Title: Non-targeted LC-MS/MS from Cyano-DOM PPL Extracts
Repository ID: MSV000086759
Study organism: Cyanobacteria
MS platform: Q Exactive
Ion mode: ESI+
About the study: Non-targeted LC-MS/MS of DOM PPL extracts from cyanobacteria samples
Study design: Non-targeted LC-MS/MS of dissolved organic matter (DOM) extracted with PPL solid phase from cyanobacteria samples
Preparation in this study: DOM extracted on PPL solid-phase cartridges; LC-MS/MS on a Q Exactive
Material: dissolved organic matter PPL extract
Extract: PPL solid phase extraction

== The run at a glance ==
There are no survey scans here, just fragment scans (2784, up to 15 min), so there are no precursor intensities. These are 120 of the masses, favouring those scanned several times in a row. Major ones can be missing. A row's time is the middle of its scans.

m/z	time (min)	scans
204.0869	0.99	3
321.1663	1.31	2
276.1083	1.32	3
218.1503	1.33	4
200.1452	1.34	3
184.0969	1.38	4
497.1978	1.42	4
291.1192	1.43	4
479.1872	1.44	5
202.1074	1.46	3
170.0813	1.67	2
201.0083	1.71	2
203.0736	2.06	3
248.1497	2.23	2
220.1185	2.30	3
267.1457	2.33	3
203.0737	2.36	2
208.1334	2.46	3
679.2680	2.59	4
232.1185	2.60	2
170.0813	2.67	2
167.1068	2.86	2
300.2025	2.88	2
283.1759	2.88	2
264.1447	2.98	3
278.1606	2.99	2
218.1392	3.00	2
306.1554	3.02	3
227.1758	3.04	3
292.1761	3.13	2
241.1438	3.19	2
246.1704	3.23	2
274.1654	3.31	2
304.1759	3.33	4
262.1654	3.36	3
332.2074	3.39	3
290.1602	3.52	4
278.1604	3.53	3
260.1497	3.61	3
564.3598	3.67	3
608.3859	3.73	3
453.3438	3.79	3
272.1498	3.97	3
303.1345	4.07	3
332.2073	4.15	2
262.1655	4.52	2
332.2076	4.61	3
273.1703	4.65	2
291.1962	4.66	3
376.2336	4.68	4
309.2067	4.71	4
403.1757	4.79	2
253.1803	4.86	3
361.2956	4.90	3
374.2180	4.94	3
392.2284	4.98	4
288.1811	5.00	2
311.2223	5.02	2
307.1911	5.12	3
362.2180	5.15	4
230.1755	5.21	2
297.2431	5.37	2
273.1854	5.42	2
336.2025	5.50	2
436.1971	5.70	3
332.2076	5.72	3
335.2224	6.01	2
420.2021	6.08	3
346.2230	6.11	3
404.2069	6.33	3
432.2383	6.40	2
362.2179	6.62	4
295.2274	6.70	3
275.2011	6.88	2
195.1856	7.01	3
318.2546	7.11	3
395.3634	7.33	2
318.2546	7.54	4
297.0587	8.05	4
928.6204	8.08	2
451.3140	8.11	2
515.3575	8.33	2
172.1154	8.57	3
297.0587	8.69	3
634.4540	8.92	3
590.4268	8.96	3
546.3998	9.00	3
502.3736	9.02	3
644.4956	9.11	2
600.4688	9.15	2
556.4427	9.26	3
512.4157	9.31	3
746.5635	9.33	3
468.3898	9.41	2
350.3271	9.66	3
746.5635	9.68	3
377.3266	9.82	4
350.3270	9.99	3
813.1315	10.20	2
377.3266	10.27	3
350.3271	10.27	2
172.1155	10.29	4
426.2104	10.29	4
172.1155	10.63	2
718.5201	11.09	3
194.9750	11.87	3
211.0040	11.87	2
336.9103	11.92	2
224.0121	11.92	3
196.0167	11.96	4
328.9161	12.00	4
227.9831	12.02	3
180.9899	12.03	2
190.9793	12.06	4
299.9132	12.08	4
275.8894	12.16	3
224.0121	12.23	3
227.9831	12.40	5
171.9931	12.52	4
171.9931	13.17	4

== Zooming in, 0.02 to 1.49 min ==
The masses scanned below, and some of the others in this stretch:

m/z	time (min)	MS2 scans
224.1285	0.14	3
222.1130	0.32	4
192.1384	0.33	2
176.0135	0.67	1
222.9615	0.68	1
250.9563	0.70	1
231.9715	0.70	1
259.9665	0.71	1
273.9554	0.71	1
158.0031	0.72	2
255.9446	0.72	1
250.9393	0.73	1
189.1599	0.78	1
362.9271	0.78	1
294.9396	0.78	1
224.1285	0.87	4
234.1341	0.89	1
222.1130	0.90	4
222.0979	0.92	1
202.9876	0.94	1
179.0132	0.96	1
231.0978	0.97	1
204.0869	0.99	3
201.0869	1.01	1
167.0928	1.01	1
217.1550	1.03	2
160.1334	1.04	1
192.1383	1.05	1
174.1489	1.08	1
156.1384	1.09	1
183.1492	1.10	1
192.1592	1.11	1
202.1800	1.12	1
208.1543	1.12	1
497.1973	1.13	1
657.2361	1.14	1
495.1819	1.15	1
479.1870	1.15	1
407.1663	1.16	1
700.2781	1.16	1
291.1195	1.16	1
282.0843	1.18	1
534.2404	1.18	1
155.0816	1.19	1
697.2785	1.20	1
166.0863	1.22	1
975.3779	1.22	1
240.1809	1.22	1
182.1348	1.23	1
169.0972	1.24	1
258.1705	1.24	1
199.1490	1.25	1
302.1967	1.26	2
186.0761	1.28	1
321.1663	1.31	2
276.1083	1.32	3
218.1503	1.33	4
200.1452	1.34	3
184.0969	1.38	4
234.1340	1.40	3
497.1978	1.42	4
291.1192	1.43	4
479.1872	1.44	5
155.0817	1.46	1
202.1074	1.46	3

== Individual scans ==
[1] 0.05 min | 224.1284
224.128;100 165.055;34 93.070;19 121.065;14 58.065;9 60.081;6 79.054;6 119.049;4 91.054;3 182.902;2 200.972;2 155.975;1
Composition C12H18NO3+; not identified further.
Ranked candidates for C12H18NO3 [M]+: 0.10 tyrosine betaine, C[N+](C)(C)C(Cc1ccc(O)cc1)C(=O)O | 0.05 C[N+](C)(C)CC(OC(=O)O)c1ccccc1 (in silico) | 0.85 something else
Assigned peaks: m/z 224.128 C12H18NO3+ (precursor) | m/z 165.055 C9H9O3+ | m/z 121.065 C8H9O+ | m/z 119.049 C8H7O+ | m/z 93.070 C7H9+ | m/z 91.054 C7H7+ | m/z 79.054 C6H7+ | m/z 60.081 C3H10N+ | m/z 58.065 C3H8N+

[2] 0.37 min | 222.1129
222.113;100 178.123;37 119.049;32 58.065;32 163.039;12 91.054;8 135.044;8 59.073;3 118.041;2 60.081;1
Composition C12H16NO3+; not identified further.
Ranked candidates for C12H16NO3 [M]+: 0.09 C[N+](C)(C)CC(=O)c1ccc(C(=O)O)cc1 (in silico) | 0.07 C[N+](C)(C)C(C(=O)O)C(=O)c1ccccc1 (in silico) | 0.84 something else
Assigned peaks: m/z 222.113 C12H16NO3+ (precursor) | m/z 178.123 C11H16NO+ | m/z 163.039 C9H7O3+ | m/z 135.044 C8H7O2+ | m/z 119.049 C8H7O+ | m/z 91.054 C7H7+ | m/z 60.081 C3H10N+ | m/z 58.065 C3H8N+

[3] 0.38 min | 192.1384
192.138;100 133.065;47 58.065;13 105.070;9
Composition C12H18NO+; not identified further.
Assigned peaks: m/z 192.138 C12H18NO+ (precursor) | m/z 133.065 C9H9O+ | m/z 105.070 C8H9+ | m/z 58.065 C3H8N+

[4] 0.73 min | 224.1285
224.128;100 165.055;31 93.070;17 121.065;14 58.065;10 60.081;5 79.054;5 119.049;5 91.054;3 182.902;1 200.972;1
Composition C12H18NO3+; not identified further.
Assigned peaks: m/z 224.128 C12H18NO3+ (precursor) | m/z 165.055 C9H9O3+ | m/z 121.065 C8H9O+ | m/z 119.049 C8H7O+ | m/z 93.070 C7H9+ | m/z 91.054 C7H7+ | m/z 79.054 C6H7+ | m/z 60.081 C3H10N+ | m/z 58.065 C3H8N+

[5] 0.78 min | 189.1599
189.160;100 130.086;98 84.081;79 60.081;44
Composition C9H21N2O2+; not identified further. Class: Carboxylic acids and derivatives.
Assigned peaks: m/z 189.160 C9H21N2O2+ (precursor) | m/z 130.086 C6H12NO2+ | m/z 84.081 C5H10N+ | m/z 60.081 C3H10N+

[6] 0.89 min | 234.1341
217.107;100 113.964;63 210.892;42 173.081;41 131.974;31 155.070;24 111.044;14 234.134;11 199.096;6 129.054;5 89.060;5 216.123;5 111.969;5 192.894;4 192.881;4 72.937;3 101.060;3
Composition C10H20NO5+; not identified further.
Assigned peaks: m/z 234.134 C10H20NO5+ (precursor) | m/z 217.107 C10H17O5+ | m/z 216.123 C10H18NO4+ | m/z 199.096 C10H15O4+ | m/z 173.081 C8H13O4+ | m/z 155.070 C8H11O3+ | m/z 129.054 C6H9O3+ | m/z 111.044 C6H7O2+ | m/z 89.060 C4H9O2+

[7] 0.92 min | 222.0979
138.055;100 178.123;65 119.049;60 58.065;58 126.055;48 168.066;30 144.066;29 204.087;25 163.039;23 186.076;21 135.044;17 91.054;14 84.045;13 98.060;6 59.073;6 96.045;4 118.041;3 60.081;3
[M+H]+ of C8H15NO6; a weak lead is N-acetylglucosamine, CC(=O)NC1C(O)OC(CO)C(O)C1O or something close to it. Class: Organooxygen compounds.
Ranked candidates for C8H15NO6 [M+H]+: 0.19 N-acetylglucosamine, CC(=O)NC1C(O)OC(CO)C(O)C1O | 0.11 N-Acetyl-D-Mannosamine, CC(=O)NC(C=O)C(O)C(O)C(O)CO | 0.70 something else
Assigned peaks: m/z 204.087 C8H14NO5+ | m/z 186.076 C8H12NO4+ | m/z 168.066 C8H10NO3+ | m/z 144.066 C6H10NO3+ | m/z 138.055 C7H8NO2+ | m/z 126.055 C6H8NO2+ | m/z 98.060 C5H8NO+ | m/z 91.054 C7H7+ | m/z 84.045 C4H6NO+ | m/z 58.065 C3H8N+

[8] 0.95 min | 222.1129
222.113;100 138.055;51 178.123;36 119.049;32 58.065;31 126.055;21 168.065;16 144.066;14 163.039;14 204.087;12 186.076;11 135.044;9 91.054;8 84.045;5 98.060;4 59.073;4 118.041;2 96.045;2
Composition C12H16NO3+; not identified further.
Assigned peaks: m/z 222.113 C12H16NO3+ (precursor) | m/z 178.123 C11H16NO+ | m/z 168.065 C8H10NO3+ | m/z 163.039 C9H7O3+ | m/z 144.066 C6H10NO3+ | m/z 138.055 C7H8NO2+ | m/z 135.044 C8H7O2+ | m/z 126.055 C6H8NO2+ | m/z 119.049 C8H7O+ | m/z 98.060 C5H8NO+ | m/z 96.045 C5H6NO+ | m/z 91.054 C7H7+ | m/z 84.045 C4H6NO+ | m/z 58.065 C3H8N+

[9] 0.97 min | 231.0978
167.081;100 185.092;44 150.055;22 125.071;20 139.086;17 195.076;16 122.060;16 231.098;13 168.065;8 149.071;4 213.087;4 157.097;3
Likely formula C9H14N2O5 ([M+H]+, ion C9H15N2O5+).
Assigned peaks: m/z 231.098 C9H15N2O5+ (precursor) | m/z 195.076 C9H11N2O3+ | m/z 185.092 C8H13N2O3+ | m/z 168.065 C8H10NO3+ | m/z 167.081 C8H11N2O2+ | m/z 150.055 C8H8NO2+ | m/z 149.071 C8H9N2O+ | m/z 139.086 C7H11N2O+ | m/z 125.071 C6H9N2O+ | m/z 122.060 C7H8NO+

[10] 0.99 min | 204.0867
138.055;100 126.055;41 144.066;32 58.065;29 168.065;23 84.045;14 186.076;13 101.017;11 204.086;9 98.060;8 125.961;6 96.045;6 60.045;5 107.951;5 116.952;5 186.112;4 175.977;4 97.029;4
Comes out with scan 7, and together they fit one molecule, C8H15NO6, as [M+H]+ there and [M+H-H2O]+ here. The ion is then C8H14NO5+.
Assigned peaks: m/z 204.086 C8H14NO5+ (precursor) | m/z 186.076 C8H12NO4+ | m/z 168.065 C8H10NO3+ | m/z 144.066 C6H10NO3+ | m/z 138.055 C7H8NO2+ | m/z 126.055 C6H8NO2+ | m/z 98.060 C5H8NO+ | m/z 96.045 C5H6NO+ | m/z 84.045 C4H6NO+ | m/z 60.045 C2H6NO+ | m/z 58.065 C3H8N+

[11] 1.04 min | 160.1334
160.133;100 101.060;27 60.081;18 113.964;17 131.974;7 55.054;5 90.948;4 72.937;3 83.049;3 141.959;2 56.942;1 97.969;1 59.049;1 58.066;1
Composition C8H18NO2+; not identified further.
Assigned peaks: m/z 160.133 C8H18NO2+ (precursor) | m/z 101.060 C5H9O2+ | m/z 83.049 C5H7O+ | m/z 60.081 C3H10N+ | m/z 55.054 C4H7+

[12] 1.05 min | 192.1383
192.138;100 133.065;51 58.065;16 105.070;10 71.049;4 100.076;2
Composition C12H18NO+; not identified further.
Assigned peaks: m/z 192.138 C12H18NO+ (precursor) | m/z 133.065 C9H9O+ | m/z 105.070 C8H9+ | m/z 71.049 C4H7O+ | m/z 58.065 C3H8N+

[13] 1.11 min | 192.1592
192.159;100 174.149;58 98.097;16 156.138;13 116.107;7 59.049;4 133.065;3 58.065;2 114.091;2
[M+H]+ of Triisopropanolamine (C9H21NO3); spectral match. CC(O)CN(CC(C)O)CC(C)O.
Assigned peaks: m/z 192.159 C9H22NO3+ (precursor) | m/z 174.149 C9H20NO2+ | m/z 156.138 C9H18NO+ | m/z 116.107 C6H14NO+ | m/z 114.091 C6H12NO+ | m/z 98.097 C6H12N+ | m/z 59.049 C3H7O+

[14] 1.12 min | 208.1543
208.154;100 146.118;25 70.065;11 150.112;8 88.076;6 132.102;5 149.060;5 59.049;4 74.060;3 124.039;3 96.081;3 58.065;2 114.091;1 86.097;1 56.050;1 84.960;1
Composition C9H22NO4+; not identified further.
Ranked candidates for C9H22NO4 [M]+: 0.19 tris(2-hydroxyethyl)-(2-hydroxypropyl)azanium, CC(O)C[N+](CCO)(CCO)CCO | 0.81 something else
Assigned peaks: m/z 208.154 C9H22NO4+ (precursor) | m/z 150.112 C6H16NO3+ | m/z 146.118 C7H16NO2+ | m/z 132.102 C6H14NO2+ | m/z 114.091 C6H12NO+ | m/z 96.081 C6H10N+ | m/z 88.076 C4H10NO+ | m/z 86.097 C5H12N+ | m/z 74.060 C3H8NO+ | m/z 70.065 C4H8N+ | m/z 59.049 C3H7O+ | m/z 58.065 C3H8N+ | m/z 56.050 C3H6N+

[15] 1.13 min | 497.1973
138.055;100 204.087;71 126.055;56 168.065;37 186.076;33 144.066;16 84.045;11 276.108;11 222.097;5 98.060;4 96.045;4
Putatively (NAG)(NAM)-None (C19H32N2O13, [M+H]+): O=C(O)C(C)OC1C(NC(C)=O)C(O)OC(CO)C1OC1OC(CO)C(O)C(O)C1NC(C)=O. (Organooxygen compounds).
Assigned peaks: m/z 276.108 C11H18NO7+ (*C1C(CO)OC(O)C(NC(C)=O)C1OC(C)C(=O)O) | m/z 204.087 C8H14NO5+ HexNAc oxonium | m/z 186.076 C8H12NO4+ | m/z 168.065 C8H10NO3+ | m/z 144.066 C6H10NO3+ | m/z 138.055 C7H8NO2+ | m/z 126.055 C6H8NO2+ | m/z 98.060 C5H8NO+ | m/z 84.045 C4H6NO+

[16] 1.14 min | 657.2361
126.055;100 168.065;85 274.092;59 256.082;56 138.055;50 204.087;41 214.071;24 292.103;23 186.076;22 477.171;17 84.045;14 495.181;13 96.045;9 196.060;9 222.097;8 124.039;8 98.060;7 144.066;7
Composition C25H41N2O18+; not identified further. Class: Organooxygen compounds.
Assigned peaks: m/z 495.181 C19H31N2O13+ | m/z 477.171 C19H29N2O12+ | m/z 292.103 C11H18NO8+ | m/z 274.092 C11H16NO7+ | m/z 256.082 C11H14NO6+ | m/z 222.097 C8H16NO6+ | m/z 214.071 C9H12NO5+ | m/z 204.087 C8H14NO5+ | m/z 196.060 C9H10NO4+ | m/z 186.076 C8H12NO4+ | m/z 168.065 C8H10NO3+ | m/z 144.066 C6H10NO3+ | m/z 138.055 C7H8NO2+ | m/z 126.055 C6H8NO2+ | m/z 124.039 C6H6NO2+ | m/z 98.060 C5H8NO+ | m/z 96.045 C5H6NO+ | m/z 84.045 C4H6NO+

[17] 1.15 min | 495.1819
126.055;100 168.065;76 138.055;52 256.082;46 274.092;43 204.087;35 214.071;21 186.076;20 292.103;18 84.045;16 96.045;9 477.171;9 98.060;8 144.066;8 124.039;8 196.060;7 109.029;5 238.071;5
Composition C19H31N2O13+; not identified further. Class: Organooxygen compounds.
Assigned peaks: m/z 477.171 C19H29N2O12+ | m/z 292.103 C11H18NO8+ | m/z 274.092 C11H16NO7+ | m/z 256.082 C11H14NO6+ | m/z 238.071 C11H12NO5+ | m/z 214.071 C9H12NO5+ | m/z 204.087 C8H14NO5+ | m/z 196.060 C9H10NO4+ | m/z 186.076 C8H12NO4+ | m/z 168.065 C8H10NO3+ | m/z 144.066 C6H10NO3+ | m/z 138.055 C7H8NO2+ | m/z 126.055 C6H8NO2+ | m/z 124.039 C6H6NO2+ | m/z 109.029 C6H5O2+ | m/z 98.060 C5H8NO+ | m/z 96.045 C5H6NO+ | m/z 84.045 C4H6NO+

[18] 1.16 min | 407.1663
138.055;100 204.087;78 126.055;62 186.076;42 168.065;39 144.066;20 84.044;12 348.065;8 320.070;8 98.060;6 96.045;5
Composition C16H27N2O10+; not identified further. Class: Organooxygen compounds.
Assigned peaks: m/z 204.087 C8H14NO5+ | m/z 186.076 C8H12NO4+ | m/z 168.065 C8H10NO3+ | m/z 144.066 C6H10NO3+ | m/z 138.055 C7H8NO2+ | m/z 126.055 C6H8NO2+ | m/z 98.060 C5H8NO+ | m/z 96.045 C5H6NO+ | m/z 84.044 C4H6NO+

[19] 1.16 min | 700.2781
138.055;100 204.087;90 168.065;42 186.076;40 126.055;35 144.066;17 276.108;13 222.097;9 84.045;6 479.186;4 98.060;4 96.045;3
Likely formula C27H45N3O18 ([M+H]+, ion C27H46N3O18+). Class: Organooxygen compounds.
Ranked candidates for C27H45N3O18 [M+H]+: 0.47 CC(=O)NC1C(O)OC(CO)C(OC2OC(CO)C(OC3OC(CO)C(O)C(O)C3NC(C)=O)C(OC(C)C(=O)O)C2NC(C)=O)C1O | 0.53 something else
Assigned peaks: m/z 479.186 C19H31N2O12+ | m/z 276.108 C11H18NO7+ | m/z 222.097 C8H16NO6+ | m/z 204.087 C8H14NO5+ | m/z 186.076 C8H12NO4+ | m/z 168.065 C8H10NO3+ | m/z 144.066 C6H10NO3+ | m/z 138.055 C7H8NO2+ | m/z 126.055 C6H8NO2+ | m/z 98.060 C5H8NO+ | m/z 84.045 C4H6NO+

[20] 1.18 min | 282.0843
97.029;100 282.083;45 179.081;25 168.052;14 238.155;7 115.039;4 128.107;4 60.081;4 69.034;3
Likely formula C10H11N5O5 ([M+H]+, ion C10H12N5O5+).
Ranked candidates: 0.17 Nc1nc2c(nc3n2C2OC(CO3)C(O)C2O)c(=O)[nH]1 as [M+H]+ | 0.14 8-hydroxyguanosine, Nc1nc2c([nH]c(=O)n2C2OC(CO)C(O)C2O)c(=O)[nH]1 as [M+H-H2O]+ | 0.69 something else
Assigned peaks: m/z 282.083 C10H12N5O5+ (precursor) | m/z 179.081 C9H11N2O2+ | m/z 168.052 C5H6N5O2+ | m/z 115.039 C5H7O3+ | m/z 97.029 C5H5O2+

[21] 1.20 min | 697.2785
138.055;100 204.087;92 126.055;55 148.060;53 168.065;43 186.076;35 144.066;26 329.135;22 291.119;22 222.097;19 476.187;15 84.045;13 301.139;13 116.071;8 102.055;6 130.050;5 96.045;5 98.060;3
Likely formula C27H44N4O17 ([M+H]+, ion C27H45N4O17+).
Ranked candidates for C27H44N4O17 [M+H]+: 0.25 (NAG)(NAM)-Ae, CC(=O)NC1C(OC2C(CO)OC(O)C(NC(C)=O)C2OC(C)C(=O)NC(C)C(=O)NC(CCC(=O)O)C(=O)O)OC(CO)C(O)C1O | 0.75 something else
Assigned peaks: m/z 476.187 C19H30N3O11+ | m/z 301.139 C13H21N2O6+ | m/z 222.097 C8H16NO6+ | m/z 204.087 C8H14NO5+ | m/z 186.076 C8H12NO4+ | m/z 168.065 C8H10NO3+ | m/z 148.060 C5H10NO4+ | m/z 144.066 C6H10NO3+ | m/z 138.055 C7H8NO2+ | m/z 130.050 C5H8NO3+ | m/z 126.055 C6H8NO2+ | m/z 116.071 C5H10NO2+ | m/z 102.055 C4H8NO2+ | m/z 96.045 C5H6NO+ | m/z 84.045 C4H6NO+

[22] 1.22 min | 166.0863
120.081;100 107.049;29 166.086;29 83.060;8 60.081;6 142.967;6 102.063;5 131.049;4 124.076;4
Composition C9H12NO2+; not identified further. Class: Carboxylic acids and derivatives.
Assigned peaks: m/z 166.086 C9H12NO2+ (precursor) | m/z 120.081 C8H10N+ | m/z 107.049 C7H7O+

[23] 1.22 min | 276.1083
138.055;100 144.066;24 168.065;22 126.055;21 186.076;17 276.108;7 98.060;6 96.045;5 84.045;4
Composition C11H18NO7+; not identified further. Class: Organooxygen compounds.
Assigned peaks: m/z 276.108 C11H18NO7+ (precursor) | m/z 186.076 C8H12NO4+ | m/z 168.065 C8H10NO3+ | m/z 144.066 C6H10NO3+ | m/z 138.055 C7H8NO2+ | m/z 126.055 C6H8NO2+ | m/z 98.060 C5H8NO+ | m/z 96.045 C5H6NO+

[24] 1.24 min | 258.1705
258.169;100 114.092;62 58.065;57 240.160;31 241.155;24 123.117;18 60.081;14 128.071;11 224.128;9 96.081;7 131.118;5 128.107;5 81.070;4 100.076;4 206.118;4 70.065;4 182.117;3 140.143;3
Likely formula C13H23NO4 ([M+H]+, ion C13H24NO4+).
Ranked candidates for C13H23NO4 [M+H]+: 0.43 4-oxo-4-(2,2,6,6-tetramethylpiperidin-4-yl)oxybutanoic acid, CC1(C)CC(OC(=O)CCC(=O)O)CC(C)(C)N1 | 0.03 COC(=O)CC(=O)OC1CC(C)(C)NC(C)(C)C1 | 0.54 something else
Assigned peaks: m/z 258.169 C13H24NO4+ (precursor) | m/z 240.160 C13H22NO3+ | m/z 224.128 C12H18NO3+ | m/z 206.118 C12H16NO2+ | m/z 182.117 C10H16NO2+ | m/z 140.143 C9H18N+ | m/z 128.107 C7H14NO+ | m/z 128.071 C6H10NO2+ | m/z 123.117 C9H15+ | m/z 114.092 C6H12NO+ | m/z 100.076 C5H10NO+ | m/z 96.081 C6H10N+ | m/z 81.070 C6H9+ | m/z 70.065 C4H8N+ | m/z 60.081 C3H10N+ | m/z 58.065 C3H8N+

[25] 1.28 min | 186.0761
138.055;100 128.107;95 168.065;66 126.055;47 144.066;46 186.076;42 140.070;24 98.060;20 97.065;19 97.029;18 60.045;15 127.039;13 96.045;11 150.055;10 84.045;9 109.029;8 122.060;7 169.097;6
Composition C8H12NO4+; not identified further.
Assigned peaks: m/z 186.076 C8H12NO4+ (precursor) | m/z 168.065 C8H10NO3+ | m/z 150.055 C8H8NO2+ | m/z 144.066 C6H10NO3+ | m/z 140.070 C7H10NO2+ | m/z 138.055 C7H8NO2+ | m/z 127.039 C6H7O3+ | m/z 126.055 C6H8NO2+ | m/z 122.060 C7H8NO+ | m/z 109.029 C6H5O2+ | m/z 98.060 C5H8NO+ | m/z 97.065 C6H9O+ | m/z 97.029 C5H5O2+ | m/z 96.045 C5H6NO+ | m/z 84.045 C4H6NO+ | m/z 60.045 C2H6NO+

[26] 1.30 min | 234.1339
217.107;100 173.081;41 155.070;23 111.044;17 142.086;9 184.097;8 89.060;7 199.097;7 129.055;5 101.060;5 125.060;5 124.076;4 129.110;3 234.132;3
Composition C10H20NO5+; not identified further.
Assigned peaks: m/z 234.132 C10H20NO5+ (precursor) | m/z 217.107 C10H17O5+ | m/z 199.097 C10H15O4+ | m/z 184.097 C9H14NO3+ | m/z 173.081 C8H13O4+ | m/z 155.070 C8H11O3+ | m/z 129.055 C6H9O3+ | m/z 125.060 C7H9O2+ | m/z 111.044 C6H7O2+ | m/z 101.060 C5H9O2+ | m/z 89.060 C4H9O2+

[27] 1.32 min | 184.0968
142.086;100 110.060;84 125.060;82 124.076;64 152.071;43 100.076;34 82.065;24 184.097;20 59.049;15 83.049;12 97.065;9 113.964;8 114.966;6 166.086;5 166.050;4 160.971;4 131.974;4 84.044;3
Composition C9H14NO3+; not identified further.
Assigned peaks: m/z 184.097 C9H14NO3+ (precursor) | m/z 166.086 C9H12NO2+ | m/z 152.071 C8H10NO2+ | m/z 142.086 C7H12NO2+ | m/z 125.060 C7H9O2+ | m/z 124.076 C7H10NO+ | m/z 110.060 C6H8NO+ | m/z 100.076 C5H10NO+ | m/z 97.065 C6H9O+ | m/z 83.049 C5H7O+ | m/z 82.065 C5H8N+ | m/z 59.049 C3H7O+

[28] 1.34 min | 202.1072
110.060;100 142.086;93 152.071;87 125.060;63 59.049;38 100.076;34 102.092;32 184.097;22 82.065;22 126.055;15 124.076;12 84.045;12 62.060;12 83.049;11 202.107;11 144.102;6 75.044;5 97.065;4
Composition C9H16NO4+; not identified further.
Assigned peaks: m/z 202.107 C9H16NO4+ (precursor) | m/z 184.097 C9H14NO3+ | m/z 152.071 C8H10NO2+ | m/z 144.102 C7H14NO2+ | m/z 142.086 C7H12NO2+ | m/z 126.055 C6H8NO2+ | m/z 125.060 C7H9O2+ | m/z 124.076 C7H10NO+ | m/z 110.060 C6H8NO+ | m/z 102.092 C5H12NO+ | m/z 100.076 C5H10NO+ | m/z 97.065 C6H9O+ | m/z 84.045 C4H6NO+ | m/z 83.049 C5H7O+ | m/z 82.065 C5H8N+ | m/z 75.044 C3H7O2+ | m/z 62.060 C2H8NO+ | m/z 59.049 C3H7O+

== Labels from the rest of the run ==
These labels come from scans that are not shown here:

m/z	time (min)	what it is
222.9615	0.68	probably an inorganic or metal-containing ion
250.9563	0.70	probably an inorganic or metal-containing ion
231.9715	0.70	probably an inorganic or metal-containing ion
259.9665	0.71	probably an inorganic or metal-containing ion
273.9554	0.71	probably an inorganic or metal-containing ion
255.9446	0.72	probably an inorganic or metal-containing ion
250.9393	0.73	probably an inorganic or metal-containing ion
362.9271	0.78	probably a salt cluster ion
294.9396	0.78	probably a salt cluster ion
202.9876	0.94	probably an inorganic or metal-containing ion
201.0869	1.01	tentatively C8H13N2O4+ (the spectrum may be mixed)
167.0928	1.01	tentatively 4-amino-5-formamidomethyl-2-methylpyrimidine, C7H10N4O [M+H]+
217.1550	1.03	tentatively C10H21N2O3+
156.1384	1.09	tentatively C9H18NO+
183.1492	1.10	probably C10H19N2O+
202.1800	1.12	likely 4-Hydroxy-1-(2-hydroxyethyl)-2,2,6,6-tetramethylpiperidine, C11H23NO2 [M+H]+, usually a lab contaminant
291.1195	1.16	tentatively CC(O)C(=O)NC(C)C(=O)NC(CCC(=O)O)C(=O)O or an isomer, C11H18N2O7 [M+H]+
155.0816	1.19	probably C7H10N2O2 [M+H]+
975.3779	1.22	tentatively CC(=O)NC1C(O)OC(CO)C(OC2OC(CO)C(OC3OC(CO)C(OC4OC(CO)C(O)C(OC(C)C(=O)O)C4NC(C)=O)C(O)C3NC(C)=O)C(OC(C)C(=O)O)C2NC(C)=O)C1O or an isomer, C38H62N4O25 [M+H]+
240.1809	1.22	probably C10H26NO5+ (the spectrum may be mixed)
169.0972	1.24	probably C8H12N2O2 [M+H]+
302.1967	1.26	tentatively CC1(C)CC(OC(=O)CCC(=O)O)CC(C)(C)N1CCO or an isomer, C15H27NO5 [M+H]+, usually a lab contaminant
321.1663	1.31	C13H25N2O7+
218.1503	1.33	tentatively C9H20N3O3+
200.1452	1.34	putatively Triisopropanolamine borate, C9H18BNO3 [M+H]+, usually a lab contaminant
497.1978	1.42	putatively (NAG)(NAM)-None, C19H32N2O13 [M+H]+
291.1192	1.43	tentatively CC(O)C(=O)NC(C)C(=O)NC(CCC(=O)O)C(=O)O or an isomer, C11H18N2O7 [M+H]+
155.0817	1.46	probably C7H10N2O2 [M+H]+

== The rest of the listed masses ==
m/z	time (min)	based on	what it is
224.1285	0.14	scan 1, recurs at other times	C12H18NO3+ (perhaps background, or a peak's tail)
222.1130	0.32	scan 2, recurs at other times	C12H16NO3+ (perhaps background, or a peak's tail)
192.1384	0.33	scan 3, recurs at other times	C12H18NO+ (perhaps background, or a peak's tail)
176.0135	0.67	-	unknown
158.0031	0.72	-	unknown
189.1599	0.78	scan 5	C9H21N2O2+
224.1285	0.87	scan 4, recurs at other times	C12H18NO3+ (perhaps background, or a peak's tail)
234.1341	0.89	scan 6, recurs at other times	C10H20NO5+ (perhaps background, or a peak's tail)
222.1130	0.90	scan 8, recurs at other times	C12H16NO3+ (perhaps background, or a peak's tail)
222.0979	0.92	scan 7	tentatively N-acetylglucosamine or an isomer, C8H15NO6 [M+H]+
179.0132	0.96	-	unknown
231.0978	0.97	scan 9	probably C9H14N2O5 [M+H]+
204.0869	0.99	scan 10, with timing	probably [M+H-H2O]+ of the molecule that gives 222.0979 (tentatively N-acetylglucosamine or an isomer)
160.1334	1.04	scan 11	C8H18NO2+
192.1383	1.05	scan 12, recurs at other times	C12H18NO+ (perhaps background, or a peak's tail)
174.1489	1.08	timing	probably [M+H-H2O]+ of the molecule that gives 192.1592 (putatively Triisopropanolamine), usually a lab contaminant
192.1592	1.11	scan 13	putatively Triisopropanolamine, C9H21NO3 [M+H]+, usually a lab contaminant
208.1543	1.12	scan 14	C9H22NO4+
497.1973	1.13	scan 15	putatively (NAG)(NAM)-None, C19H32N2O13 [M+H]+
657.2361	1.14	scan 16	C25H41N2O18+
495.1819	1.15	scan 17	C19H31N2O13+
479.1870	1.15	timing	probably [M+H-H2O]+ of the molecule that gives 497.1973 (putatively (NAG)(NAM)-None)
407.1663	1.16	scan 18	C16H27N2O10+
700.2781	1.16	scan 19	probably C27H45N3O18 [M+H]+
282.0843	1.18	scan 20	probably C10H11N5O5 [M+H]+
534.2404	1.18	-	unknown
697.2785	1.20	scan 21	probably C27H44N4O17 [M+H]+
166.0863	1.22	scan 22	C9H12NO2+
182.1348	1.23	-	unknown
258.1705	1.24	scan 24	probably C13H23NO4 [M+H]+
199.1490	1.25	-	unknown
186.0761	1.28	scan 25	C8H12NO4+
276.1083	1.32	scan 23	C11H18NO7+
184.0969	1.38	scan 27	C9H14NO3+
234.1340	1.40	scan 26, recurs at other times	C10H20NO5+ (perhaps background, or a peak's tail)
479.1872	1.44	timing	probably [M+H-H2O]+ of the molecule that gives 497.1978 (putatively (NAG)(NAM)-None)
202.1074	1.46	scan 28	C9H16NO4+

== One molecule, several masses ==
- At 0.92 min, 2 masses probably come from one molecule, tentatively N-acetylglucosamine or an isomer (C8H15NO6): 222.0979 [M+H]+ and 204.0869 [M+H-H2O]+.
- At 1.11 min, 2 masses probably come from one molecule, putatively Triisopropanolamine (C9H21NO3), usually a lab contaminant: 192.1592 [M+H]+ and 174.1489 [M+H-H2O]+.
- At 1.13 min, 2 masses probably come from one molecule, putatively (NAG)(NAM)-None (C19H32N2O13): 497.1973 [M+H]+ and 479.1870 [M+H-H2O]+.
- At 1.42 min, 2 masses probably come from one molecule, putatively (NAG)(NAM)-None (C19H32N2O13): 497.1978 [M+H]+ and 479.1872 [M+H-H2O]+.